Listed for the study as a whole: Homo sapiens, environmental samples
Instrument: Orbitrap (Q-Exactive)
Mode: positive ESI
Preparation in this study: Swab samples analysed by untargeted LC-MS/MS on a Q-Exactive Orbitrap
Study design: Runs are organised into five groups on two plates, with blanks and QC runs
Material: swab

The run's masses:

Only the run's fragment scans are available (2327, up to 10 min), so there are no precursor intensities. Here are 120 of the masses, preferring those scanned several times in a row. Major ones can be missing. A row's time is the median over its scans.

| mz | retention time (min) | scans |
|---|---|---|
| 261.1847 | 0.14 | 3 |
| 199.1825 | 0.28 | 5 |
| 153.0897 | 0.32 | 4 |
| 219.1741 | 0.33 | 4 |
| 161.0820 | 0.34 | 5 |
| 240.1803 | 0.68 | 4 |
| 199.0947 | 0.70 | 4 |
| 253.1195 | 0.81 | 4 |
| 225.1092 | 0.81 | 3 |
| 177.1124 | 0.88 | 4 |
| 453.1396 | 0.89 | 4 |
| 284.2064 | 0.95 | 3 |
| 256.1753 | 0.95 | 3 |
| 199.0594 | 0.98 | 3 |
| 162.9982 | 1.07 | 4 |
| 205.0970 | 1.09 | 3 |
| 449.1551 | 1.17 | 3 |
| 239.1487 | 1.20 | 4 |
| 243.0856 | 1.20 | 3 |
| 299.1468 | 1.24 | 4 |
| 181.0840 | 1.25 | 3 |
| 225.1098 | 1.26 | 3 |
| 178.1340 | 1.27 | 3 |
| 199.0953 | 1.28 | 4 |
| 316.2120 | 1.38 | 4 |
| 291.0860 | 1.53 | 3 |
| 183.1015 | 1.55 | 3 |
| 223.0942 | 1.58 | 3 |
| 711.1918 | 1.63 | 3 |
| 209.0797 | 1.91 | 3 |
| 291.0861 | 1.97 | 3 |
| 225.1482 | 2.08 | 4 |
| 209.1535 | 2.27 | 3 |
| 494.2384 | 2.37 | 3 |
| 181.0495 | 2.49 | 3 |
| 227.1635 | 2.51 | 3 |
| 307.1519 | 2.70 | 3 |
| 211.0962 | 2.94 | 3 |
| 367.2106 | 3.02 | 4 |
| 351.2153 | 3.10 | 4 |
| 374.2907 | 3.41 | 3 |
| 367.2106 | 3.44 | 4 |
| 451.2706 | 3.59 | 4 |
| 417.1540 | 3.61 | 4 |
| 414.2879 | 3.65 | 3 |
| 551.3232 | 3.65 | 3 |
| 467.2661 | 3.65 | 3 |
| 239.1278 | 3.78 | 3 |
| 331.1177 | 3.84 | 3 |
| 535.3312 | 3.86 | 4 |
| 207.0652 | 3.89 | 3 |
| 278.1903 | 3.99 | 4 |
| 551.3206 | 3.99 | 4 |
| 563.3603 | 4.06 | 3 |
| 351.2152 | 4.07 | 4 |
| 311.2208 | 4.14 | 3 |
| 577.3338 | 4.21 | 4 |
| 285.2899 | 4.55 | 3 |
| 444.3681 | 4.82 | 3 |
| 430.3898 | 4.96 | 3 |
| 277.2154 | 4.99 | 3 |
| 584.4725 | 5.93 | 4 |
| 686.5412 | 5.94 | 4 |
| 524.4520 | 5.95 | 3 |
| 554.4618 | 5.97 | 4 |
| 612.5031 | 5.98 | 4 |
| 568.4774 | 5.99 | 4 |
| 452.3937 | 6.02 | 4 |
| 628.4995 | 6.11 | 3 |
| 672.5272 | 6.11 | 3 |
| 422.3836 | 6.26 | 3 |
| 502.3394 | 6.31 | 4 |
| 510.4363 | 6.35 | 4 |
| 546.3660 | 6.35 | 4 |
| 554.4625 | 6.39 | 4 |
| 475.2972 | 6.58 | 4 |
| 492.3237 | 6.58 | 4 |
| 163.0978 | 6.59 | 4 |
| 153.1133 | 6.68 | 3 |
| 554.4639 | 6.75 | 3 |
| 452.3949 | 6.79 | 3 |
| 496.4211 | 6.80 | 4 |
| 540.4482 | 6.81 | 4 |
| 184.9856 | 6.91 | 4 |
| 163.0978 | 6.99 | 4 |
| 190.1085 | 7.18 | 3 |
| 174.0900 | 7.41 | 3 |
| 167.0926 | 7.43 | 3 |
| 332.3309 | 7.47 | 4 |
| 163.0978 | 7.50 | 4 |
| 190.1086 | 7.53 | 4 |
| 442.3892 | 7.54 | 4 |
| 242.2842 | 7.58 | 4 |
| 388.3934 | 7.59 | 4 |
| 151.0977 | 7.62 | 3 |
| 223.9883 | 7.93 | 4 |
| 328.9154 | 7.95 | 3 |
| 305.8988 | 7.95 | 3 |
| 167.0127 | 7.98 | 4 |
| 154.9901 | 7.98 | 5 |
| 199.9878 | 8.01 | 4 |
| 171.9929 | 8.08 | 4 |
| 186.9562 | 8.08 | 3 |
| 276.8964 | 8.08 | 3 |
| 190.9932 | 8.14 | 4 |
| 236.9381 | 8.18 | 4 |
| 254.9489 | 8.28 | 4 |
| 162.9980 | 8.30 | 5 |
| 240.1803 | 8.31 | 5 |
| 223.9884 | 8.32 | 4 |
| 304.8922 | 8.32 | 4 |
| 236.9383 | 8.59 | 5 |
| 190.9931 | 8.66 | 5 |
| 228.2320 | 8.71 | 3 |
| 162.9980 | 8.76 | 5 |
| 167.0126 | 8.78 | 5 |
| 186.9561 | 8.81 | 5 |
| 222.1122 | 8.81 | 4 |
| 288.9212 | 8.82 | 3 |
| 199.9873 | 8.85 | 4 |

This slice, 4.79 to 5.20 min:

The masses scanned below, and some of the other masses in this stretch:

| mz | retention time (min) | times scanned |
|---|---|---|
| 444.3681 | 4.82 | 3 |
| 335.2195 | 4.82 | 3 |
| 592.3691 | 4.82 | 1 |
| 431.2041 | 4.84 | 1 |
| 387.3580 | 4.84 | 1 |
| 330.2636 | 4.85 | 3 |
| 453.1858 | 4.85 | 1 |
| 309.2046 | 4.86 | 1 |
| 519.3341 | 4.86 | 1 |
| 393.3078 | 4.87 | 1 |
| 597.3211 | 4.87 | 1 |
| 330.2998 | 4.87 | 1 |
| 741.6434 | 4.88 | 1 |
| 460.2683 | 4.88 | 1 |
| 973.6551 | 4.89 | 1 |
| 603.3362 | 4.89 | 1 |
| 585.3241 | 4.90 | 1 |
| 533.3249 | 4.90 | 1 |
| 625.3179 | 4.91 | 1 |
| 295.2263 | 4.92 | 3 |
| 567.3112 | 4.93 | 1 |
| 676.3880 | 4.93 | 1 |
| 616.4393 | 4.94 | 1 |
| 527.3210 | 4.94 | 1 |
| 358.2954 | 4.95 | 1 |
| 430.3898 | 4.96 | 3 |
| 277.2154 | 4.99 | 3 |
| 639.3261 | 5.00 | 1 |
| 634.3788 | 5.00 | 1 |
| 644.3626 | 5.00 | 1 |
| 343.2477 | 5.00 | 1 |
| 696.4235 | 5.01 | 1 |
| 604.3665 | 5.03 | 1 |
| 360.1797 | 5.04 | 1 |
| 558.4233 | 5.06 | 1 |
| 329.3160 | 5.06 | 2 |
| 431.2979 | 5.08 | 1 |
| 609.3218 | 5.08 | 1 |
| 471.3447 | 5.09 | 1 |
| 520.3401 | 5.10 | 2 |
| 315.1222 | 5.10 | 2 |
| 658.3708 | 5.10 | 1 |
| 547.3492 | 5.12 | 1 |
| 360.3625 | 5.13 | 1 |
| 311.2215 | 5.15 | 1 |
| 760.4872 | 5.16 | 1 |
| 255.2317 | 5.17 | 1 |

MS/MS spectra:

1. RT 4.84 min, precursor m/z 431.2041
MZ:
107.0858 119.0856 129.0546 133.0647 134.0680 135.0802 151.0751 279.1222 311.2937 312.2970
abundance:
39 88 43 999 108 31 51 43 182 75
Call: Likely formula C24H30O7 ([M+H]+, ion C24H31O7+). Confidence 0.90. Likely class: Benzene and substituted derivatives.
Fragment ions: 119.0856: C9H11+; 129.0546: C6H9O3+; 133.0647: C9H9O+; 151.0751: C9H11O2+; 279.1222: C15H19O5+

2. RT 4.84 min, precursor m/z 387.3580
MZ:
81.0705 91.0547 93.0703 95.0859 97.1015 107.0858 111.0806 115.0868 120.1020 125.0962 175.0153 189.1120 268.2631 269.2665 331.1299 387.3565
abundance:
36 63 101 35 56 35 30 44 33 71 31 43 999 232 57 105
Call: Likely formula C22H47N2O3 ([M]+, ion C22H47N2O3+). Confidence 0.75. Likely class: Fatty Acyls.
Fragment ions: 91.0547: C7H7+; 93.0703: C7H9+; 97.1015: C7H13+; 115.0868: C5H11N2O+; 125.0962: C8H13O+; 268.2631: C17H34NO+; 387.3565: C22H47N2O3+ (precursor)
Possible structures for C22H47N2O3 [M]+ (probability): CCCCCCCCCCCCCC(=O)NCCC[N+](C)(C)CC(O)CO, p=0.40; not listed, p=0.60

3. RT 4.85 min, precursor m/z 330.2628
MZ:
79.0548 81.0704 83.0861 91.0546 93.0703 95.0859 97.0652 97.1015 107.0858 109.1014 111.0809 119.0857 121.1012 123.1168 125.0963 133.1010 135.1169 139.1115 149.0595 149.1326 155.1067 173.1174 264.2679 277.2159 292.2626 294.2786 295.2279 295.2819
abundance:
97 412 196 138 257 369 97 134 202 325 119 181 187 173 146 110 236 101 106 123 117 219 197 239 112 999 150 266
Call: Likely formula C18H32O4 ([M+NH4]+, ion C18H36NO4+). Confidence 0.91.
Fragment ions: 79.0548: C6H7+; 81.0704: C6H9+; 83.0861: C6H11+; 91.0546: C7H7+; 93.0703: C7H9+; 95.0859: C7H11+; 97.0652: C6H9O+; 97.1015: C7H13+; 107.0858: C8H11+; 109.1014: C8H13+; 111.0809: C7H11O+; 119.0857: C9H11+; 121.1012: C9H13+; 123.1168: C9H15+; 125.0963: C8H13O+; 133.1010: C10H13+; 135.1169: C10H15+; 139.1115: C9H15O+; 149.0595: C9H9O2+; 149.1326: C11H17+; 155.1067: C9H15O2+; 173.1174: C9H17O3+; 277.2159: C18H29O2+ (2 H2O + NH3 lost); 295.2279: C18H31O3+ (H2O + NH3 lost)

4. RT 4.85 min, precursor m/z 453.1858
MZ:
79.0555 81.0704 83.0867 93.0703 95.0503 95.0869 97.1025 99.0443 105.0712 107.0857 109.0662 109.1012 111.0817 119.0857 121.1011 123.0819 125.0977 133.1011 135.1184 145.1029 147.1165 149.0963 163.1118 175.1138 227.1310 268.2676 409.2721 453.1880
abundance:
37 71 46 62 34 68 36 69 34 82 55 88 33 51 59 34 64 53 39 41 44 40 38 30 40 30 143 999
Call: Appears at about the same time as scan 1, and the two masses fit one molecule, C24H30O7, as [M+H]+ there and [M+Na]+ here. Going by this scan only: Fragments with one fitting formula: 163.1118 C11H15O+, 149.0963 C10H13O+, 147.1165 C11H15+, 133.1011 C10H13+, 121.1011 C9H13+, 119.0857 C9H11+, 109.1012 C8H13+, 107.0857 C8H11+, 99.0443 C5H7O2+, 93.0703 C7H9+, 81.0704 C6H9+.

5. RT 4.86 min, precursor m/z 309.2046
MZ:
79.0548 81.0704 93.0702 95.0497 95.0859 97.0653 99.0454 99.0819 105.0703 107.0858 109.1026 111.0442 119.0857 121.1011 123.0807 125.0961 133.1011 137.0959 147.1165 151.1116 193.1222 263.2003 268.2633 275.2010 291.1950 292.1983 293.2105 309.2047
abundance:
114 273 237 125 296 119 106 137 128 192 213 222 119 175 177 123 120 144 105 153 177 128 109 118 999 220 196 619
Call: Tentatively the lipid FA 18:4;O2 (C18H28O4, [M+H]+). Confidence 0.56.
Fragment ions: 79.0548: C6H7+; 81.0704: C6H9+; 93.0702: C7H9+; 95.0497: C6H7O+; 95.0859: C7H11+; 97.0653: C6H9O+; 105.0703: C8H9+; 107.0858: C8H11+; 111.0442: C6H7O2+; 119.0857: C9H11+; 121.1011: C9H13+; 123.0807: C8H11O+; 125.0961: C8H13O+; 133.1011: C10H13+; 137.0959: C9H13O+; 147.1165: C11H15+; 151.1116: C10H15O+; 193.1222: C12H17O2+; 263.2003: C17H27O2+ (CH2O2 lost); 291.1950: C18H27O3+ (H2O lost); 309.2047: C18H29O4+ (precursor)

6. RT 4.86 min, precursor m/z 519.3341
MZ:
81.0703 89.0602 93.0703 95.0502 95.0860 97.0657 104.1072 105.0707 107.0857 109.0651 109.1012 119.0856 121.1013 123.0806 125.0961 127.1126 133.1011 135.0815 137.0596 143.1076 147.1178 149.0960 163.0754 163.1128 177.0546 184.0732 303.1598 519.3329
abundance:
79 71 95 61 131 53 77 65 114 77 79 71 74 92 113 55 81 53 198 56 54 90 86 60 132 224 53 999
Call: Fragments with one fitting formula: 133.1011 C10H13+, 127.1126 C8H15O+, 125.0961 C8H13O+, 123.0806 C8H11O+, 121.1013 C9H13+, 119.0856 C9H11+, 109.1012 C8H13+, 109.0651 C7H9O+, 107.0857 C8H11+, 105.0707 C8H9+, 104.1072 C5H14NO+, 95.0860 C7H11+, 93.0703 C7H9+, 89.0602 C4H9O2+, 81.0703 C6H9+.

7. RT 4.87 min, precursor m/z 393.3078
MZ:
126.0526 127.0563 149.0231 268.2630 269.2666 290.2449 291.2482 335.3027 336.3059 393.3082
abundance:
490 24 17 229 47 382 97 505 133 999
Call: Likely Myristamidopropyl betaine, CCCCCCCCCCCCCC(=O)NCCC[N+](C)(C)CC(=O)[O-] or a close isomer (C21H42N2O3, [M+Na]+). Confidence 0.72. Likely class: Carboxylic acids and derivatives.
Fragment ions: 126.0526: C4H9NNaO2+; 268.2630: C17H34NO+; 290.2449: C17H33NNaO+; 335.3027: C19H40N2NaO+ (C2H2O2 lost); 393.3082: C21H42N2NaO3+ (precursor)

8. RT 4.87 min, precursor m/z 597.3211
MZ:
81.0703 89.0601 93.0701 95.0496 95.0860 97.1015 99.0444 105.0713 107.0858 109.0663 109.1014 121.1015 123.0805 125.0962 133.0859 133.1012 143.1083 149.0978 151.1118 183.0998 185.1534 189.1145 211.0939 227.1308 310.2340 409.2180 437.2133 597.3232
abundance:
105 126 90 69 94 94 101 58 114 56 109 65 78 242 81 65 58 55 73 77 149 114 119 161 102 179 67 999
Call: Ion formula probably C29H50NaO11+.
Fragment ions: 81.0703: C6H9+; 89.0601: C4H9O2+; 93.0701: C7H9+; 95.0496: C6H7O+; 95.0860: C7H11+; 97.1015: C7H13+; 99.0444: C5H7O2+; 107.0858: C8H11+; 109.1014: C8H13+; 121.1015: C9H13+; 123.0805: C8H11O+; 125.0962: C8H13O+; 133.0859: C6H13O3+; 133.1012: C10H13+; 151.1118: C10H15O+; 183.0998: C8H16NaO3+; 185.1534: C11H21O2+; 211.0939: C9H16NaO4+; 437.2133: C21H34NaO8+; 597.3232: C29H50NaO11+ (precursor)

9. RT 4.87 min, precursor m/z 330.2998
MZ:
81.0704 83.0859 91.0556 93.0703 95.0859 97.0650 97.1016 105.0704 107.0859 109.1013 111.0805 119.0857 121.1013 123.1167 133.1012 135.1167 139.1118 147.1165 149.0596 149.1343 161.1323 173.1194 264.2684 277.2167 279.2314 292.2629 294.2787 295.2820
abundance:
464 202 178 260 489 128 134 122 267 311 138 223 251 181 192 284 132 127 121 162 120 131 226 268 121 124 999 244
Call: Ion formula probably C19H40NO3+. Confidence 0.77.
Fragment ions: 81.0704: C6H9+; 83.0859: C6H11+; 93.0703: C7H9+; 95.0859: C7H11+; 97.0650: C6H9O+; 97.1016: C7H13+; 105.0704: C8H9+; 107.0859: C8H11+; 109.1013: C8H13+; 111.0805: C7H11O+; 119.0857: C9H11+; 121.1013: C9H13+; 123.1167: C9H15+; 133.1012: C10H13+; 135.1167: C10H15+; 139.1118: C9H15O+; 147.1165: C11H15+; 161.1323: C12H17+; 264.2684: C18H34N+; 294.2787: C19H36NO+ (2 H2O lost)

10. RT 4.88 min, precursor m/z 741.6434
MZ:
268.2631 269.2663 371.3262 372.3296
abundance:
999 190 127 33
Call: Ion formula probably C42H85N4O6+. Confidence 0.81.
Fragment ions: 268.2631: C17H34NO+; 371.3262: C21H43N2O3+

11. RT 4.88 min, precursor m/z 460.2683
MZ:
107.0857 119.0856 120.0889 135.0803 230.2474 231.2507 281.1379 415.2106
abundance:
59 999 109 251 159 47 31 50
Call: Ion formula probably C26H38NO6+. A better scan would help confirm this. Confidence 0.86.
Fragment ions: 107.0857: C8H11+; 119.0856: C9H11+; 135.0803: C9H11O+; 230.2474: C14H32NO+; 415.2106: C24H31O6+ (C2H7N lost)

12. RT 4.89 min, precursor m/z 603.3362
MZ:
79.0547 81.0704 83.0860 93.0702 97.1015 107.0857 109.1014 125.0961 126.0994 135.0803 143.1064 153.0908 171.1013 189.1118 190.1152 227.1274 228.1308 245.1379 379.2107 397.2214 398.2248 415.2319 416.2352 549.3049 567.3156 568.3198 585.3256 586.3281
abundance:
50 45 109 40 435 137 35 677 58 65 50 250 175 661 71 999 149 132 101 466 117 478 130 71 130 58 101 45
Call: Ion formula probably C30H51O12+.
Fragment ions: 79.0547: C6H7+; 81.0704: C6H9+; 83.0860: C6H11+; 93.0702: C7H9+; 97.1015: C7H13+; 107.0857: C8H11+; 125.0961: C8H13O+; 135.0803: C9H11O+; 143.1064: C8H15O2+; 153.0908: C9H13O2+; 171.1013: C9H15O3+; 189.1118: C9H17O4+; 227.1274: C12H19O4+; 245.1379: C12H21O5+; 379.2107: C21H31O6+; 397.2214: C21H33O7+; 415.2319: C21H35O8+; 549.3049: C30H45O9+ (3 H2O lost); 567.3156: C30H47O10+ (2 H2O lost); 585.3256: C30H49O11+ (H2O lost)

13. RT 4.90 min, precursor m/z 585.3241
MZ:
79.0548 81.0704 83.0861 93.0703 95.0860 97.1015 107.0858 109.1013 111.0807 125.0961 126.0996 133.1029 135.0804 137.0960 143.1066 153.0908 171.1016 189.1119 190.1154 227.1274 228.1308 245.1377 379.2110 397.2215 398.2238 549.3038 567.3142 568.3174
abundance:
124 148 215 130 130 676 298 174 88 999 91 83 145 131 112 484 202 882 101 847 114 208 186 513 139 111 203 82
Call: Ion formula probably C30H49O11+.
Fragment ions: 79.0548: C6H7+; 81.0704: C6H9+; 83.0861: C6H11+; 93.0703: C7H9+; 95.0860: C7H11+; 97.1015: C7H13+; 107.0858: C8H11+; 109.1013: C8H13+; 111.0807: C7H11O+; 125.0961: C8H13O+; 135.0804: C9H11O+; 137.0960: C9H13O+; 143.1066: C8H15O2+; 153.0908: C9H13O2+; 171.1016: C9H15O3+; 189.1119: C9H17O4+; 227.1274: C12H19O4+; 245.1377: C12H21O5+; 379.2110: C21H31O6+; 397.2215: C21H33O7+; 549.3038: C30H45O9+ (2 H2O lost); 567.3142: C30H47O10+ (H2O lost)

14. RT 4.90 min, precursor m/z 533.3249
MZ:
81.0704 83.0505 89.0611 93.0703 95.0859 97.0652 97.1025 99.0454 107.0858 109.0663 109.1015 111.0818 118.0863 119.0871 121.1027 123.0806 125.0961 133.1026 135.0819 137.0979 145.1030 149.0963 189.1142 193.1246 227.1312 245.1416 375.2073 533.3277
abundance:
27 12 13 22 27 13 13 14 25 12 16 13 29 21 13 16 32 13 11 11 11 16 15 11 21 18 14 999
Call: Fragments with one fitting formula: 149.0963 C10H13O+, 125.0961 C8H13O+, 123.0806 C8H11O+, 118.0863 C5H12NO2+, 109.1015 C8H13+, 107.0858 C8H11+, 97.0652 C6H9O+, 95.0859 C7H11+, 93.0703 C7H9+, 81.0704 C6H9+.

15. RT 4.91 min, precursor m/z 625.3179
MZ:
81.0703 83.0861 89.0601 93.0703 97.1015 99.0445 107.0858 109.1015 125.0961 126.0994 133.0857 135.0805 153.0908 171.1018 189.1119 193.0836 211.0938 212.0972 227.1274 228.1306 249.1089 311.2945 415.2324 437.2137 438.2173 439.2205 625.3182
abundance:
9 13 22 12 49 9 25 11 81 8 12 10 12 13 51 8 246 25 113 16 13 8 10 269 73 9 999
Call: Ion formula probably C30H50NaO12+.
Fragment ions: 83.0861: C6H11+; 89.0601: C4H9O2+; 93.0703: C7H9+; 97.1015: C7H13+; 107.0858: C8H11+; 109.1015: C8H13+; 125.0961: C8H13O+; 133.0857: C6H13O3+; 153.0908: C9H13O2+; 171.1018: C9H15O3+; 189.1119: C9H17O4+; 211.0938: C9H16NaO4+; 227.1274: C12H19O4+; 249.1089: C12H18NaO4+; 437.2137: C21H34NaO8+; 625.3182: C30H50NaO12+ (precursor)

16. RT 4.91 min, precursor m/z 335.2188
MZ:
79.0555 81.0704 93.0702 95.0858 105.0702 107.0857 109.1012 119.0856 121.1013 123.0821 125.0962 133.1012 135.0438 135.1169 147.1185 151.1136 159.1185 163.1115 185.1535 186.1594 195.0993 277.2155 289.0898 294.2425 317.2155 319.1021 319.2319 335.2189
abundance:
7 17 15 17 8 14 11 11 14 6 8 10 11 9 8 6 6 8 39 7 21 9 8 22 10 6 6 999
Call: Comes out with scan 3, and together they fit one molecule, C18H32O4, as [M+NH4]+ there and [M+Na]+ here. The ion is then C18H32NaO4+.
Fragment ions: 81.0704: C6H9+; 93.0702: C7H9+; 95.0858: C7H11+; 105.0702: C8H9+; 107.0857: C8H11+; 109.1012: C8H13+; 119.0856: C9H11+; 121.1013: C9H13+; 125.0962: C8H13O+; 133.1012: C10H13+; 135.0438: C8H7O2+; 135.1169: C10H15+; 163.1115: C11H15O+; 185.1535: C11H21O2+; 195.0993: C9H16NaO3+; 277.2155: C18H29O2+; 335.2189: C18H32NaO4+ (precursor)

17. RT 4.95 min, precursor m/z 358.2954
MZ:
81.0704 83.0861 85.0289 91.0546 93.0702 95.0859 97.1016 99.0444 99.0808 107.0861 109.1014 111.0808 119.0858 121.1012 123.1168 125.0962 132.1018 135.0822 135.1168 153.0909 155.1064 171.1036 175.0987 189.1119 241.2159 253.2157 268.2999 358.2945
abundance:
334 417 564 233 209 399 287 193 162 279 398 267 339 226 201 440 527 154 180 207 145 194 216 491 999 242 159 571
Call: The ion is C20H40NO4+. Confidence 0.93. Likely class: Fatty Acyls.
Fragment ions: 81.0704: C6H9+; 83.0861: C6H11+; 85.0289: C4H5O2+; 91.0546: C7H7+; 93.0702: C7H9+; 95.0859: C7H11+; 97.1016: C7H13+; 99.0444: C5H7O2+; 99.0808: C6H11O+; 107.0861: C8H11+; 109.1014: C8H13+; 111.0808: C7H11O+; 119.0858: C9H11+; 121.1012: C9H13+; 123.1168: C9H15+; 125.0962: C8H13O+; 132.1018: C6H14NO2+; 135.1168: C10H15+; 153.0909: C9H13O2+; 155.1064: C9H15O2+; 189.1119: C9H17O4+; 241.2159: C15H29O2+; 253.2157: C16H29O2+; 268.2999: C18H38N+ (C2H2O4 lost); 358.2945: C20H40NO4+ (precursor)

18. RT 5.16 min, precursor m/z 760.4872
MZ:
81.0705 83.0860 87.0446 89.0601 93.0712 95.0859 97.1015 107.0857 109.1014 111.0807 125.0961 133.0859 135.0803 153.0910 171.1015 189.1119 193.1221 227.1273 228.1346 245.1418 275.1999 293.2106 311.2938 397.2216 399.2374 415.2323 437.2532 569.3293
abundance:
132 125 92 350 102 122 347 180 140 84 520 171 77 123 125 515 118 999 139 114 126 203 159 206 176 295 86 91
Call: Likely formula C39H66O13 ([M+NH4]+, ion C39H70NO13+). Confidence 0.95.
Fragment ions: 81.0705: C6H9+; 83.0860: C6H11+; 87.0446: C4H7O2+; 89.0601: C4H9O2+; 95.0859: C7H11+; 97.1015: C7H13+; 107.0857: C8H11+; 109.1014: C8H13+; 111.0807: C7H11O+; 125.0961: C8H13O+; 133.0859: C6H13O3+; 135.0803: C9H11O+; 153.0910: C9H13O2+; 171.1015: C9H15O3+; 189.1119: C9H17O4+; 193.1221: C12H17O2+; 227.1273: C12H19O4+; 245.1418: C15H19NO2+•; 275.1999: C18H27O2+; 293.2106: C18H29O3+; 311.2938: C20H39O2+; 397.2216: C21H33O7+; 399.2374: C21H35O7+; 415.2323: C21H35O8+; 437.2532: C24H37O7+

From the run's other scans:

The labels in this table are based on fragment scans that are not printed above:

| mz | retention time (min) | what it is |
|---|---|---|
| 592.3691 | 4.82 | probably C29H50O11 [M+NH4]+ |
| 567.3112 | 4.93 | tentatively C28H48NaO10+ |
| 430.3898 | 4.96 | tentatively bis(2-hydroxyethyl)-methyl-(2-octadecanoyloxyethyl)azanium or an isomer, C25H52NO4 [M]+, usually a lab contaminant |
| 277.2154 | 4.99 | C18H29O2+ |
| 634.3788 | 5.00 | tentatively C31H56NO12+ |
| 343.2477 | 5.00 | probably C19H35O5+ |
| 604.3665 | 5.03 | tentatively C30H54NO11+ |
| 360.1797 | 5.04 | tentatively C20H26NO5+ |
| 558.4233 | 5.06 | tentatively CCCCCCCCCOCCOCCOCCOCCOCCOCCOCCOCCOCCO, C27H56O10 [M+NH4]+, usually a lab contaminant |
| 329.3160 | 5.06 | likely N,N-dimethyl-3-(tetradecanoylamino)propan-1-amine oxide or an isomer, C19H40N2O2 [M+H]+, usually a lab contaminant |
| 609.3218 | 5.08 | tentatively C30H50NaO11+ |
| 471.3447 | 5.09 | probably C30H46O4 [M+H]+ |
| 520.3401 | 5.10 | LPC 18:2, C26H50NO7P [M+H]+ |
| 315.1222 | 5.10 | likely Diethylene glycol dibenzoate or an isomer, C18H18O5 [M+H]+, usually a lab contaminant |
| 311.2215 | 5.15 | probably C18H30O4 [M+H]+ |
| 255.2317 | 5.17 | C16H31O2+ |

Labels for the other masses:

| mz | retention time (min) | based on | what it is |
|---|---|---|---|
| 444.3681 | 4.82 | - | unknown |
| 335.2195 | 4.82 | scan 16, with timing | probably [M+Na]+ of the molecule that gives 330.2636 (C18H32O4) |
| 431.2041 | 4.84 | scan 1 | probably C24H30O7 [M+H]+ |
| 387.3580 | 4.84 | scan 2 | probably C22H47N2O3 [M]+ |
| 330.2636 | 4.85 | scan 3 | probably C18H32O4 [M+NH4]+ |
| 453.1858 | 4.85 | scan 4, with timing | probably [M+Na]+ of the molecule that gives 431.2041 (C24H30O7) |
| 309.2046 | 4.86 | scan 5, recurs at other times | tentatively FA 18:4;O2, C18H28O4 [M+H]+ (perhaps background, or a peak's tail) |
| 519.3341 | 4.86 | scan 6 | unknown |
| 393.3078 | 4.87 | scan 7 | likely Myristamidopropyl betaine or an isomer, C21H42N2O3 [M+Na]+, usually a lab contaminant |
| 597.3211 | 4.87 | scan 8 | tentatively C29H50NaO11+ |
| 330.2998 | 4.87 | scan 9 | tentatively C19H40NO3+ |
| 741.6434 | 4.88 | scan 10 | tentatively C42H85N4O6+ |
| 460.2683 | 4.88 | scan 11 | tentatively C26H38NO6+ |
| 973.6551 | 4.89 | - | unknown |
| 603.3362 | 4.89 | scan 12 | tentatively C30H51O12+ |
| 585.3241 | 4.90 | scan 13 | tentatively C30H49O11+ |
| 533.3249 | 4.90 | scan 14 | unknown |
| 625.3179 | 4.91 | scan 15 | tentatively C30H50NaO12+ |
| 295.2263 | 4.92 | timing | probably [M+H-H2O]+ of the molecule that gives 330.2636 (C18H32O4) |
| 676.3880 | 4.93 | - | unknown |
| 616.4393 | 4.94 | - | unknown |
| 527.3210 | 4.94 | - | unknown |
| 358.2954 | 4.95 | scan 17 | C20H40NO4+ |
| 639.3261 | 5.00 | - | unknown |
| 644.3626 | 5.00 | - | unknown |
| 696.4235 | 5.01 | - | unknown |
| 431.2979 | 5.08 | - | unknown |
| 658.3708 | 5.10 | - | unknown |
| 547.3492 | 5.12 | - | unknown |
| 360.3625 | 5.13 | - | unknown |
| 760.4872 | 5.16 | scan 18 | probably C39H66O13 [M+NH4]+ |

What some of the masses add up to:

- At 4.84 min, 2 masses probably come from one molecule, C24H30O7: 431.2041 [M+H]+ and 453.1858 [M+Na]+.
- At 4.85 min, 3 masses probably come from one molecule, C18H32O4: 330.2636 [M+NH4]+, 335.2195 [M+Na]+ and 295.2263 [M+H-H2O]+.